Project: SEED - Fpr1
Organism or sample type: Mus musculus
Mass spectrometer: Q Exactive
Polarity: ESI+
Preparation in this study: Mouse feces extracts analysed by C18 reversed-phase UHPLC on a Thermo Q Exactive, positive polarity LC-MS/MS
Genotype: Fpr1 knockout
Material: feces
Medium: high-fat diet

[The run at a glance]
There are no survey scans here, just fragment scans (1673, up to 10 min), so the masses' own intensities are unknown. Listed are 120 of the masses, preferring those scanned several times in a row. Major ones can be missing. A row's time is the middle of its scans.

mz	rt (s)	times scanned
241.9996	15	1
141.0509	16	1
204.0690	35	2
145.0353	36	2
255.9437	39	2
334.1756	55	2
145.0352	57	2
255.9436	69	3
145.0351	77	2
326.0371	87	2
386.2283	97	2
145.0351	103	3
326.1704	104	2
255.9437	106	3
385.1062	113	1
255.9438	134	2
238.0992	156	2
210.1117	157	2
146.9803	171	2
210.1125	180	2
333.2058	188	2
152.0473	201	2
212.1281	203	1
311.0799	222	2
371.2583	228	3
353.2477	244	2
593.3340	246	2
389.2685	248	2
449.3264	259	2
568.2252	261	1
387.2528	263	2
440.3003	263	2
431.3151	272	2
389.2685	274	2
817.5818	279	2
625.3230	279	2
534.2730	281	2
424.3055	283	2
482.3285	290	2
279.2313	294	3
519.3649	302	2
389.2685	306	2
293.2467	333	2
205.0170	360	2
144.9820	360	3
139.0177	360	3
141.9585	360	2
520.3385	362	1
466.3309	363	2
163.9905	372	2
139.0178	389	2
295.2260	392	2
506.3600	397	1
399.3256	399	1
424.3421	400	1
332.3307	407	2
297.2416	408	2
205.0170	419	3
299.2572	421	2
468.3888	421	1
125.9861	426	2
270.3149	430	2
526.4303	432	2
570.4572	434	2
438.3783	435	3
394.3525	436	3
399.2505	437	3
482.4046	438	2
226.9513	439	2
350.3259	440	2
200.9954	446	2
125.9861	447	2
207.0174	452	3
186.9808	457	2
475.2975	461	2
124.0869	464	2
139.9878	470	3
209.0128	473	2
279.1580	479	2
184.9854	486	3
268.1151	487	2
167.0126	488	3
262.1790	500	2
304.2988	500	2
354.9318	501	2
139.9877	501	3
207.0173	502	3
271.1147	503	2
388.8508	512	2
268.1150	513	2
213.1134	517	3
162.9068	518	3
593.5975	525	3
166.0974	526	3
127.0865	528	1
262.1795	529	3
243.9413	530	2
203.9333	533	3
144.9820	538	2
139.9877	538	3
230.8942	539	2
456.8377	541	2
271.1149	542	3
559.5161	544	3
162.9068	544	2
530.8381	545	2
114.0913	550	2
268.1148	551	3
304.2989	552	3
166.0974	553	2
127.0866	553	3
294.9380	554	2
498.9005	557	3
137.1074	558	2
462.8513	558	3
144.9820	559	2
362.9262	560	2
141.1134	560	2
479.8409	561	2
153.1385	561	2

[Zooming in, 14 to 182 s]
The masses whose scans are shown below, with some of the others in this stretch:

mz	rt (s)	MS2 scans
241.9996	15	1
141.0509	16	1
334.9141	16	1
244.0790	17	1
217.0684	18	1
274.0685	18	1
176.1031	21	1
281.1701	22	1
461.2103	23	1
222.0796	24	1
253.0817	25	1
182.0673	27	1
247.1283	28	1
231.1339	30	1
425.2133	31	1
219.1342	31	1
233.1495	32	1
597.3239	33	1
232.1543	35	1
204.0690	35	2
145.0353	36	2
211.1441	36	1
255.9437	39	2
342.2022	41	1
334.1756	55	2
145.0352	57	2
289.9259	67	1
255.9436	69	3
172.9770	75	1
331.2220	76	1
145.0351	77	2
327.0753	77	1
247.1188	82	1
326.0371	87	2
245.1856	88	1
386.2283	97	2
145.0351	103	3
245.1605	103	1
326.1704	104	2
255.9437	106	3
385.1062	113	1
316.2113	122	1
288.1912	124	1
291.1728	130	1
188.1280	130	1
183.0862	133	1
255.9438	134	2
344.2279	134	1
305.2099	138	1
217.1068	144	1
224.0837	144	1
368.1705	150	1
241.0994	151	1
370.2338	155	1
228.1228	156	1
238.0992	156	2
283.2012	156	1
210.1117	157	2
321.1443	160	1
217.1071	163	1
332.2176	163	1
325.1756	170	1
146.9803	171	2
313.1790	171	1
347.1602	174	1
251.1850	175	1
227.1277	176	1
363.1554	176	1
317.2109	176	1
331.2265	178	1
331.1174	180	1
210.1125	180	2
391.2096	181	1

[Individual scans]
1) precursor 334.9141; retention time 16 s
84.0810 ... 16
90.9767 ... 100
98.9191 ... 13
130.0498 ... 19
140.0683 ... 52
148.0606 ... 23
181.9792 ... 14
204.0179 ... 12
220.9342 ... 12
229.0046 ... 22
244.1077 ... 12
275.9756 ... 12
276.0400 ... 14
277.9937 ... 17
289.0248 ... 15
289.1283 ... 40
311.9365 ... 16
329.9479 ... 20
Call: By mass alone: 130.0498 C5H8NO3+, 84.0810 C5H10N+.

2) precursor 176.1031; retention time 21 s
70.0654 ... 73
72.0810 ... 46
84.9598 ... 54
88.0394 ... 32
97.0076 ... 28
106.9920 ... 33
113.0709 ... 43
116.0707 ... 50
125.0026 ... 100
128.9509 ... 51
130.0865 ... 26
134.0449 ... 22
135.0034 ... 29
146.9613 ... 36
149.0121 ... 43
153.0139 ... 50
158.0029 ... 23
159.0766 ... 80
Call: Ion formula probably C6H14N3O3+. Much of the strong signal is not assigned to this ion.

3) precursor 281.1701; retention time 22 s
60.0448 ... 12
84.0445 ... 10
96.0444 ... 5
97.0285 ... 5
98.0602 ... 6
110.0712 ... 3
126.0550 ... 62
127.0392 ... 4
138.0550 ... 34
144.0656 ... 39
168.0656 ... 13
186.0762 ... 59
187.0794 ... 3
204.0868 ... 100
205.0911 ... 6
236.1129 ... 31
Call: C11H25N2O6+; most likely C11H21NO6 as [M+NH4]+. No structure assigned. Likely class: Organooxygen compounds.
Peak assignments: 236.1129: C9H18NO6+ loss of C2H7N; 204.0868: C8H14NO5+; 186.0762: C8H12NO4+; 168.0656: C8H10NO3+; 144.0656: C6H10NO3+; 138.0550: C7H8NO2+; 127.0392: C6H7O3+; 126.0550: C6H8NO2+; 98.0602: C5H8NO+; 97.0285: C5H5O2+; 96.0444: C5H6NO+; 84.0445: C4H6NO+; 60.0448: C2H6NO+
Candidates for C11H21NO6 [M+NH4]+, with the chance of each: CC(=O)NC1C(OC(C)C)OC(CO)C(O)C1O (0.41); CCCOC1OC(CO)C(O)C(O)C1NC(C)=O (0.26); none of these (0.33)

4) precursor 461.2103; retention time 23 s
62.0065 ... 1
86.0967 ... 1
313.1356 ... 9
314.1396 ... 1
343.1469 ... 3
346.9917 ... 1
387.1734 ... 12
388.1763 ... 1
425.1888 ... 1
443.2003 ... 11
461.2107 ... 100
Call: Ion formula probably C18H34N2NaO10+. A better scan would help confirm this.
Peak assignments: 461.2107: C18H34N2NaO10+ precursor; 443.2003: C18H32N2NaO9+ loss of H2O; 387.1734: C15H28N2NaO8+ loss of C3H6O2; 343.1469: C13H24N2NaO7+; 313.1356: C12H22N2NaO6+; 86.0967: C5H12N+

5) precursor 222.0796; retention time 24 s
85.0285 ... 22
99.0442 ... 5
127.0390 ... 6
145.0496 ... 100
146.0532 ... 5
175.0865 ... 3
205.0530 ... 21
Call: Ion formula C8H16NO4S+; adduct and structure open.
Peak assignments: 205.0530: C8H13O4S+ loss of NH3; 145.0496: C6H9O4+ loss of C2H7NS; 127.0390: C6H7O3+; 99.0442: C5H7O2+; 85.0285: C4H5O2+

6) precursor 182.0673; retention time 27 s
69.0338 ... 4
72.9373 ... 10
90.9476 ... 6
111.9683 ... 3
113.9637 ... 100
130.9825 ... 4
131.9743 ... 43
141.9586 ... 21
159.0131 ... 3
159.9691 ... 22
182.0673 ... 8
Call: Ion formula probably C6H8N5O2+. This spectrum alone may not be enough to confirm it. Much of the strong signal is not assigned to this ion.

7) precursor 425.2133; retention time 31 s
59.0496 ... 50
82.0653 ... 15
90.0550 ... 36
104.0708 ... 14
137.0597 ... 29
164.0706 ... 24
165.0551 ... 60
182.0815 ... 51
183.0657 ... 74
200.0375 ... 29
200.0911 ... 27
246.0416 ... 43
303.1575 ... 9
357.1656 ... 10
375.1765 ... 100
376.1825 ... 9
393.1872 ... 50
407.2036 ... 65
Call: Losses from the precursor: H2O to 407.2036, CH4O to 393.1872. By mass alone: 104.0708 C4H10NO2+, 90.0550 C3H8NO2+, 82.0653 C5H8N+, 59.0496 C3H7O+.

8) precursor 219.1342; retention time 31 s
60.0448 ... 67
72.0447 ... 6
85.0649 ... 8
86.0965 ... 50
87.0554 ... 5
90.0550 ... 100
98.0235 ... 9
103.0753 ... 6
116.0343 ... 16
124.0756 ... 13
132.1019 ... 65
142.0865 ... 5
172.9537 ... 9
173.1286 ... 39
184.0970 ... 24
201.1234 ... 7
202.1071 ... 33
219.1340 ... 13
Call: C9H19N2O4+; most likely C9H18N2O4 as [M+H]+. No structure assigned. Likely class: Carboxylic acids and derivatives.
Peak assignments: 219.1340: C9H19N2O4+ precursor; 202.1071: C9H16NO4+ loss of NH3; 201.1234: C9H17N2O3+ loss of H2O; 184.0970: C9H14NO3+ loss of H2O + NH3; 173.1286: C8H17N2O2+ loss of CH2O2; 142.0865: C7H12NO2+ loss of C2H7NO2; 132.1019: C6H14NO2+ loss of C3H5NO2; 124.0756: C7H10NO+; 116.0343: C4H6NO3+; 103.0753: C5H11O2+; 98.0235: C4H4NO2+; 90.0550: C3H8NO2+; 87.0554: C3H7N2O+; 86.0965: C5H12N+; 85.0649: C5H9O+; 72.0447: C3H6NO+; 60.0448: C2H6NO+
Candidates for C9H18N2O4 [M+H]+, with the chance of each: Pantothenamide, CC(C)(CO)C(O)C(=O)NCCC(N)=O (0.47); CC(C)(CN)C(O)C(=O)NCCC(=O)O (0.04); none of these (0.49)

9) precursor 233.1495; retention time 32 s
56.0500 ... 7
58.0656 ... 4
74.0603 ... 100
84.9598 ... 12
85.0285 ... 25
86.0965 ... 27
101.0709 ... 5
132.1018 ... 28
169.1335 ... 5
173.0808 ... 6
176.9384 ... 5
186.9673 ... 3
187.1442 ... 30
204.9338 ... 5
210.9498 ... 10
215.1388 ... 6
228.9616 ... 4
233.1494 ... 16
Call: C10H21N2O4+; most likely C10H20N2O4 as [M+H]+. No structure assigned. Likely class: Carboxylic acids and derivatives.
Peak assignments: 233.1494: C10H21N2O4+ precursor; 215.1388: C10H19N2O3+ loss of H2O; 187.1442: C9H19N2O2+ loss of CH2O2; 173.0808: C8H13O4+ loss of C2H8N2; 169.1335: C9H17N2O+ loss of CH2O2 + H2O; 132.1018: C6H14NO2+; 101.0709: C4H9N2O+; 86.0965: C5H12N+; 85.0285: C4H5O2+; 74.0603: C3H8NO+; 56.0500: C3H6N+

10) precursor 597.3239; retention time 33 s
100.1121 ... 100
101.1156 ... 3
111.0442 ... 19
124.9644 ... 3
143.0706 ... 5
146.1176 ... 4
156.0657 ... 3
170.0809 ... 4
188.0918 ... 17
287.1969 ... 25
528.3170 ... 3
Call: Candidate ion formulas, none certain: C27H53N2O8S2+, score 0.60. Assuming C27H53N2O8S2+: fragments: 287.1969 C14H27N2O4+, 188.0918 C8H14NO4+, 146.1176 C7H16NO2+, 143.0706 C7H11O3+, 111.0442 C6H7O2+, 100.1121 C6H14N+.

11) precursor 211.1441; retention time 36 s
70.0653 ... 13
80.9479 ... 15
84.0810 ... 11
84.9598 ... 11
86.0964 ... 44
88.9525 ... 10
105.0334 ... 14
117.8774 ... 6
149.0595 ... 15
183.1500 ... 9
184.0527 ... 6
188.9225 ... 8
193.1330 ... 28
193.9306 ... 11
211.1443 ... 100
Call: Ion formula C11H19N2O2+; adduct and structure open. Likely class: Carboxylic acids and derivatives.
Peak assignments: 211.1443: C11H19N2O2+ precursor; 193.1330: C11H17N2O+ loss of H2O; 183.1500: C10H19N2O+ loss of CO; 105.0334: C7H5O+; 86.0964: C5H12N+; 84.0810: C5H10N+; 70.0653: C4H8N+

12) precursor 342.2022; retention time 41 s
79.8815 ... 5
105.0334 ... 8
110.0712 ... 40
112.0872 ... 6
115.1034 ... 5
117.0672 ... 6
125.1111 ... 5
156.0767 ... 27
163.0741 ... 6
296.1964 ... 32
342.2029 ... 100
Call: Ion formula probably C16H28N3O5+. Another ion of the same compound would help confirm this.
Peak assignments: 342.2029: C16H28N3O5+ precursor; 296.1964: C15H26N3O3+ loss of CH2O2; 163.0741: C8H9N3O+•; 156.0767: C6H10N3O2+; 112.0872: C5H10N3+; 110.0712: C5H8N3+; 105.0334: C7H5O+

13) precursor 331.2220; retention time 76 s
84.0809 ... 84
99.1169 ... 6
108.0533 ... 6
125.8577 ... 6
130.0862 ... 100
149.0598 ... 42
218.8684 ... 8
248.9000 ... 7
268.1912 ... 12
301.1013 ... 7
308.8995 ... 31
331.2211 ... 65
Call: C16H31N2O5+; most likely C16H30N2O5 as [M+H]+. No structure assigned. Likely class: Carboxylic acids and derivatives.
Peak assignments: 331.2211: C16H31N2O5+ precursor; 268.1912: C15H26NO3+ loss of CH5NO2; 149.0598: C9H9O2+; 130.0862: C6H12NO2+; 99.1169: C7H15+; 84.0809: C5H10N+
Candidates for C16H30N2O5 [M+H]+, with the chance of each: NC(CCCCNC(=O)CCCCCCCCC(=O)O)C(=O)O (in silico) (0.12); NCCCCC(NC(=O)CCCCCCCCC(=O)O)C(=O)O (in silico) (0.07); none of these (0.81)

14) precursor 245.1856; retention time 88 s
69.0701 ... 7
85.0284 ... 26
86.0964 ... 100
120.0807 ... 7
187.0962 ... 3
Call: Tentatively Leucylleucine, CC(C)CC(N)C(=O)NC(CC(C)C)C(=O)O or a related isomer (C12H24N2O3, [M+H]+). Likely class: Carboxylic acids and derivatives.
Peak assignments: 120.0807: C8H10N+; 86.0964: C5H12N+; 85.0284: C4H5O2+; 69.0701: C5H9+

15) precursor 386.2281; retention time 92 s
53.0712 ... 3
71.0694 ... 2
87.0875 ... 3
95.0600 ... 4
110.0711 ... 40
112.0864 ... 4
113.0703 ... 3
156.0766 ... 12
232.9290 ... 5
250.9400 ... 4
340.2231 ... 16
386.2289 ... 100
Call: Ion formula probably C18H32N3O6+. Likely class: Carboxylic acids and derivatives.
Peak assignments: 386.2289: C18H32N3O6+ precursor; 340.2231: C17H30N3O4+ loss of CH2O2; 156.0766: C6H10N3O2+; 113.0703: C5H9N2O+; 112.0864: C5H10N3+; 110.0711: C5H8N3+; 95.0600: C5H7N2+

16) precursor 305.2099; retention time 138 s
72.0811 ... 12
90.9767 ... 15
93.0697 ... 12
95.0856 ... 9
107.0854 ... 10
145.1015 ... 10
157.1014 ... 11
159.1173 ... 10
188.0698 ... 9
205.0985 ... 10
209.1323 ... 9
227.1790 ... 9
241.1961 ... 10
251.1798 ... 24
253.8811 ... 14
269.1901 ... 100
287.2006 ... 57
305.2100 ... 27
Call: Ion formula C19H29O3+; adduct and structure open.
Peak assignments: 305.2100: C19H29O3+ precursor; 287.2006: C19H27O2+ loss of H2O; 269.1901: C19H25O+ loss of 2 H2O; 251.1798: C19H23+ loss of 3 H2O; 227.1790: C17H23+ loss of C2H6O3; 209.1323: C16H17+; 159.1173: C12H15+; 157.1014: C12H13+; 145.1015: C11H13+; 107.0854: C8H11+; 95.0856: C7H11+; 93.0697: C7H9+
Candidates for C19H28O3 [M+H]+, with the chance of each: 7a hydroxy dhea, CC12CCC3C(C(O)C=C4CC(O)CCC43C)C1CCC2=O (0.15); CC12CCC(O)CC1=CCC1C2CCC2(C)C(=O)CC(O)C12 (0.07); CC12CCC34OCC35CCC(O)CC5CCC4C1CCC2=O (0.03); none of these (0.75)

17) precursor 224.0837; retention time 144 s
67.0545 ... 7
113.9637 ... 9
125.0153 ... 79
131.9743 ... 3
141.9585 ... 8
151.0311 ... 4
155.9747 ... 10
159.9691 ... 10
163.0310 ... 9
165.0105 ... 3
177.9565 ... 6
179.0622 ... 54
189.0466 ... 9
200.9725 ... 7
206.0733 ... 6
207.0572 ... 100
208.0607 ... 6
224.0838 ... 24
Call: Ion formula C12H15ClNO+; adduct and structure open. Likely class: Benzene and substituted derivatives.
Peak assignments: 224.0838: C12H15ClNO+ precursor; 207.0572: C12H12ClO+ loss of NH3; 206.0733: C12H13ClN+ loss of H2O; 189.0466: C12H10Cl+ loss of H2O + NH3; 179.0622: C11H12Cl+ loss of CH3NO; 163.0310: C10H8Cl+ loss of C2H7NO; 125.0153: C7H6Cl+ loss of C5H9NO; 67.0545: C5H7+

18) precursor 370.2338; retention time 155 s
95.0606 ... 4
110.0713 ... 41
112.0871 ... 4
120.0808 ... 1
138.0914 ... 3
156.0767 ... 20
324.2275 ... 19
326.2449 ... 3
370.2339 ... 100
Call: Ion formula probably C18H32N3O5+. Likely class: Carboxylic acids and derivatives.
Peak assignments: 370.2339: C18H32N3O5+ precursor; 326.2449: C17H32N3O3+ loss of CO2; 324.2275: C17H30N3O3+ loss of CH2O2; 156.0767: C6H10N3O2+; 138.0914: C8H12NO+; 112.0871: C5H10N3+; 110.0713: C5H8N3+; 95.0606: C5H7N2+

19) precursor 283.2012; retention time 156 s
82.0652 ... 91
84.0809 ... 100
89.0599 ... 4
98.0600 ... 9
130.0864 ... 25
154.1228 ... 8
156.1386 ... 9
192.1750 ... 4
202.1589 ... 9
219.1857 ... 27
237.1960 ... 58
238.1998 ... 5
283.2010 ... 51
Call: Ion formula C15H27N2O3+; adduct and structure open. Likely class: Carboxylic acids and derivatives.
Peak assignments: 283.2010: C15H27N2O3+ precursor; 237.1960: C14H25N2O+ loss of CH2O2; 219.1857: C14H23N2+ loss of CH2O2 + H2O; 202.1589: C14H20N+; 192.1750: C13H22N+ loss of C2H5NO3; 156.1386: C9H18NO+; 154.1228: C9H16NO+; 130.0864: C6H12NO2+; 98.0600: C5H8NO+; 84.0809: C5H10N+; 82.0652: C5H8N+

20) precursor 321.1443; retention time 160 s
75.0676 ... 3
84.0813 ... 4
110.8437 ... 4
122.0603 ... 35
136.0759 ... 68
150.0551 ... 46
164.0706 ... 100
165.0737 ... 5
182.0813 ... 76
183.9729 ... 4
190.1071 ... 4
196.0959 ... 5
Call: Ion formula C16H21N2O5+; adduct and structure open.
Peak assignments: 196.0959: C10H14NO3+; 182.0813: C9H12NO3+; 164.0706: C9H10NO2+; 150.0551: C8H8NO2+; 136.0759: C8H10NO+; 122.0603: C7H8NO+

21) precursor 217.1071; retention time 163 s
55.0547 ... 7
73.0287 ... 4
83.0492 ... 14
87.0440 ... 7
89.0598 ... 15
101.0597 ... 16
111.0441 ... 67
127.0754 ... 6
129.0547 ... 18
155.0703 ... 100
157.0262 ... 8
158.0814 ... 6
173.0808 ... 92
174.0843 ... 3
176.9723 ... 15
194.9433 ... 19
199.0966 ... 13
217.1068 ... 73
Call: Ion formula C10H17O5+; adduct and structure open.
Peak assignments: 217.1068: C10H17O5+ precursor; 199.0966: C10H15O4+ loss of H2O; 173.0808: C8H13O4+ loss of C2H4O; 155.0703: C8H11O3+ loss of C2H6O2; 129.0547: C6H9O3+ loss of C4H8O2; 127.0754: C7H11O2+ loss of C3H6O3; 111.0441: C6H7O2+; 101.0597: C5H9O2+; 89.0598: C4H9O2+; 87.0440: C4H7O2+; 83.0492: C5H7O+; 55.0547: C4H7+

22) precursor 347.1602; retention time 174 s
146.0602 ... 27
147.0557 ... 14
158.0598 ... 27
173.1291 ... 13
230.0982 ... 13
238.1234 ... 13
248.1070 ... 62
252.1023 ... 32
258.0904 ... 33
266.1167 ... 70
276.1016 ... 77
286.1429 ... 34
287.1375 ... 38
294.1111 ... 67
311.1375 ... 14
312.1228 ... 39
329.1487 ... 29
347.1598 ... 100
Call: C18H23N2O5+ fits the precursor's mass; [M+H]+ of C18H22N2O5. Structure not assigned.
Peak assignments: 347.1598: C18H23N2O5+ precursor; 329.1487: C18H21N2O4+ loss of H2O; 312.1228: C18H18NO4+ loss of H2O + NH3; 294.1111: C18H16NO3+ loss of 2 H2O + NH3; 286.1429: C17H20NO3+ loss of CH3NO2; 276.1016: C18H14NO2+; 266.1167: C17H16NO2+; 258.0904: C18H12NO+; 252.1023: C16H14NO2+; 248.1070: C17H14NO+; 238.1234: C16H16NO+; 173.1291: C8H17N2O2+; 158.0598: C10H8NO+; 147.0557: C8H7N2O+; 146.0602: C9H8NO+

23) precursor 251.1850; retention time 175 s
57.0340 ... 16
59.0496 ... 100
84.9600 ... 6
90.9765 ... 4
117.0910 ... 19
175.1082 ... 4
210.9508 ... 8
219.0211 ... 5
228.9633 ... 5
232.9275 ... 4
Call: C12H27O5+; most likely C12H26O5 as [M+H]+. No structure assigned. Likely class: Organooxygen compounds.
Peak assignments: 117.0910: C6H13O2+; 59.0496: C3H7O+; 57.0340: C3H5O+
Candidates for C12H26O5 [M+H]+, with the chance of each: Tetrapropylene glycol, CC(O)COC(C)COC(C)COC(C)CO (0.54); CC(O)COCC(C)OC(C)COCC(C)O (0.07); 1-[2-[2-(2-hydroxypropoxy)propoxy]propoxy]propan-2-ol, CC(O)COCC(C)OCC(C)OCC(C)O (0.06); 3-[3-[3-(3-hydroxypropoxy)propoxy]propoxy]propan-1-ol, OCCCOCCCOCCCOCCCO (0.04); none of these (0.29)

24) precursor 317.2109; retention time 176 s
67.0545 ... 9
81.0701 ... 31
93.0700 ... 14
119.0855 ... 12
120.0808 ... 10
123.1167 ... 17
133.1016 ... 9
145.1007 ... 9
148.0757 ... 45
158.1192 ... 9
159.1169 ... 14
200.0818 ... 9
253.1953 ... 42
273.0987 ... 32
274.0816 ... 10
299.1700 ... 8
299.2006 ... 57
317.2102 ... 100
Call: Losses from the precursor: H2O to 299.2006, CH2O2 + H2O to 253.1953. By mass alone: 159.1169 C12H15+, 145.1007 C11H13+, 133.1016 C10H13+, 123.1167 C9H15+, 119.0855 C9H11+, 93.0700 C7H9+, 81.0701 C6H9+, 67.0545 C5H7+.

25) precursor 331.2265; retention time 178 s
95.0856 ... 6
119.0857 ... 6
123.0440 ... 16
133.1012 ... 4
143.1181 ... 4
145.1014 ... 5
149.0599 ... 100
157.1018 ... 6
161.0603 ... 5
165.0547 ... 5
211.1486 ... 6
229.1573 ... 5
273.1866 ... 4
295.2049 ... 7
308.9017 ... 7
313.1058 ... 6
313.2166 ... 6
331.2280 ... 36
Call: Ion formula C21H31O3+; adduct and structure open.
Peak assignments: 331.2280: C21H31O3+ precursor; 313.2166: C21H29O2+ loss of H2O; 295.2049: C21H27O+ loss of 2 H2O; 211.1486: C16H19+; 165.0547: C9H9O3+; 161.0603: C10H9O2+; 157.1018: C12H13+; 149.0599: C9H9O2+; 145.1014: C11H13+; 133.1012: C10H13+; 123.0440: C7H7O2+; 119.0857: C9H11+; 95.0856: C7H11+

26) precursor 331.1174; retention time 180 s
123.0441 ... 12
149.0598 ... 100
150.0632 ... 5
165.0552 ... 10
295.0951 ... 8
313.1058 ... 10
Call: C18H19O6+; most likely C18H18O6 as [M+H]+. No structure assigned. Likely class: Furanoid lignans.
Peak assignments: 313.1058: C18H17O5+ loss of H2O; 165.0552: C9H9O3+; 149.0598: C9H9O2+; 123.0441: C7H7O2+
Candidates for C18H18O6 [M+H]+, with the chance of each: 3,4-bis[(3,4-dihydroxyphenyl)methyl]oxolan-2-one, O=C1OCC(Cc2ccc(O)c(O)c2)C1Cc1ccc(O)c(O)c1 (0.13); O=C1OCC(Cc2cc(O)cc(O)c2)C1Cc1cc(O)cc(O)c1 (in silico) (0.06); none of these (0.81)

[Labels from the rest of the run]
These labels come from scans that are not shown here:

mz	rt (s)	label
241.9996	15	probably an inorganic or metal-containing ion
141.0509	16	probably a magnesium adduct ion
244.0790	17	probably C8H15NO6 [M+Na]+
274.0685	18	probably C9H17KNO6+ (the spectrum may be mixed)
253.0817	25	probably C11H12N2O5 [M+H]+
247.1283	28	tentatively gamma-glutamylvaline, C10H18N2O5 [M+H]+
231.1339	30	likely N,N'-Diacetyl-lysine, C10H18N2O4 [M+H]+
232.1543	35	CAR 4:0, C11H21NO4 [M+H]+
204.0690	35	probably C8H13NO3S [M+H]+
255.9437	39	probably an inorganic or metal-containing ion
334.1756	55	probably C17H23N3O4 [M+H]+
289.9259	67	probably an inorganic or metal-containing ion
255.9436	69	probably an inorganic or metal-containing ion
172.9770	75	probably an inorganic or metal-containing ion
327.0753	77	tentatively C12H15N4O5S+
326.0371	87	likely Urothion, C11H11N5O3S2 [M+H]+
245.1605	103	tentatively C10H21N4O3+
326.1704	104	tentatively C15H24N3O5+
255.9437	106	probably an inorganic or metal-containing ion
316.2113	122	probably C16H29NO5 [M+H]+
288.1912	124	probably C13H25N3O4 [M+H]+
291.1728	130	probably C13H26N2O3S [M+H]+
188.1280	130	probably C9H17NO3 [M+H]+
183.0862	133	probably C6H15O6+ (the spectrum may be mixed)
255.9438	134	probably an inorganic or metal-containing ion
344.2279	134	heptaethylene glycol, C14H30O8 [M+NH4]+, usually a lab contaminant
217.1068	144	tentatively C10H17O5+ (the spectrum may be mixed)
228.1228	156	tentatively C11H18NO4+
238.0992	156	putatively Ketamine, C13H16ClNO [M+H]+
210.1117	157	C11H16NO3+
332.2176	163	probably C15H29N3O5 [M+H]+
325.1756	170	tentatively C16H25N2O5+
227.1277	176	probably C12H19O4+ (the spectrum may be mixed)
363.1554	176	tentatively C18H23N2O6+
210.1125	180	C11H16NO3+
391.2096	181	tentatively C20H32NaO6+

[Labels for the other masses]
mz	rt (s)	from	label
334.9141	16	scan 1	unknown
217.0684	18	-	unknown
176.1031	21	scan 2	tentatively C6H14N3O3+ (the spectrum may be mixed)
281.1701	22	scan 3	probably C11H21NO6 [M+NH4]+
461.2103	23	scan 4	tentatively C18H34N2NaO10+
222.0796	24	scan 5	C8H16NO4S+
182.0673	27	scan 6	tentatively C6H8N5O2+ (the spectrum may be mixed)
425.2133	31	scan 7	unknown
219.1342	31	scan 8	probably C9H18N2O4 [M+H]+
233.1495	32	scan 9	probably C10H20N2O4 [M+H]+
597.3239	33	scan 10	unknown
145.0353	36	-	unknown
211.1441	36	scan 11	C11H19N2O2+
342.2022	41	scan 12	tentatively C16H28N3O5+
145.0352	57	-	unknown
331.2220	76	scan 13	probably C16H30N2O5 [M+H]+
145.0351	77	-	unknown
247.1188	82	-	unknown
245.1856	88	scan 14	tentatively Leucylleucine or an isomer, C12H24N2O3 [M+H]+
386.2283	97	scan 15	tentatively C18H32N3O6+
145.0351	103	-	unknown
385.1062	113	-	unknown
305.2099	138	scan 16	C19H29O3+
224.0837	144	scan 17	C12H15ClNO+
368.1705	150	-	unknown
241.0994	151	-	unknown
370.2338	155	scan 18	tentatively C18H32N3O5+
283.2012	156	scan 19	C15H27N2O3+
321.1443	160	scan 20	C16H21N2O5+
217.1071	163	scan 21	C10H17O5+
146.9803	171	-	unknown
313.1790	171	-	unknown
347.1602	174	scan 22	probably C18H22N2O5 [M+H]+
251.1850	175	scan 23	probably C12H26O5 [M+H]+
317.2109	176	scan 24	unknown
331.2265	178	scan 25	C21H31O3+
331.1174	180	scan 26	probably C18H18O6 [M+H]+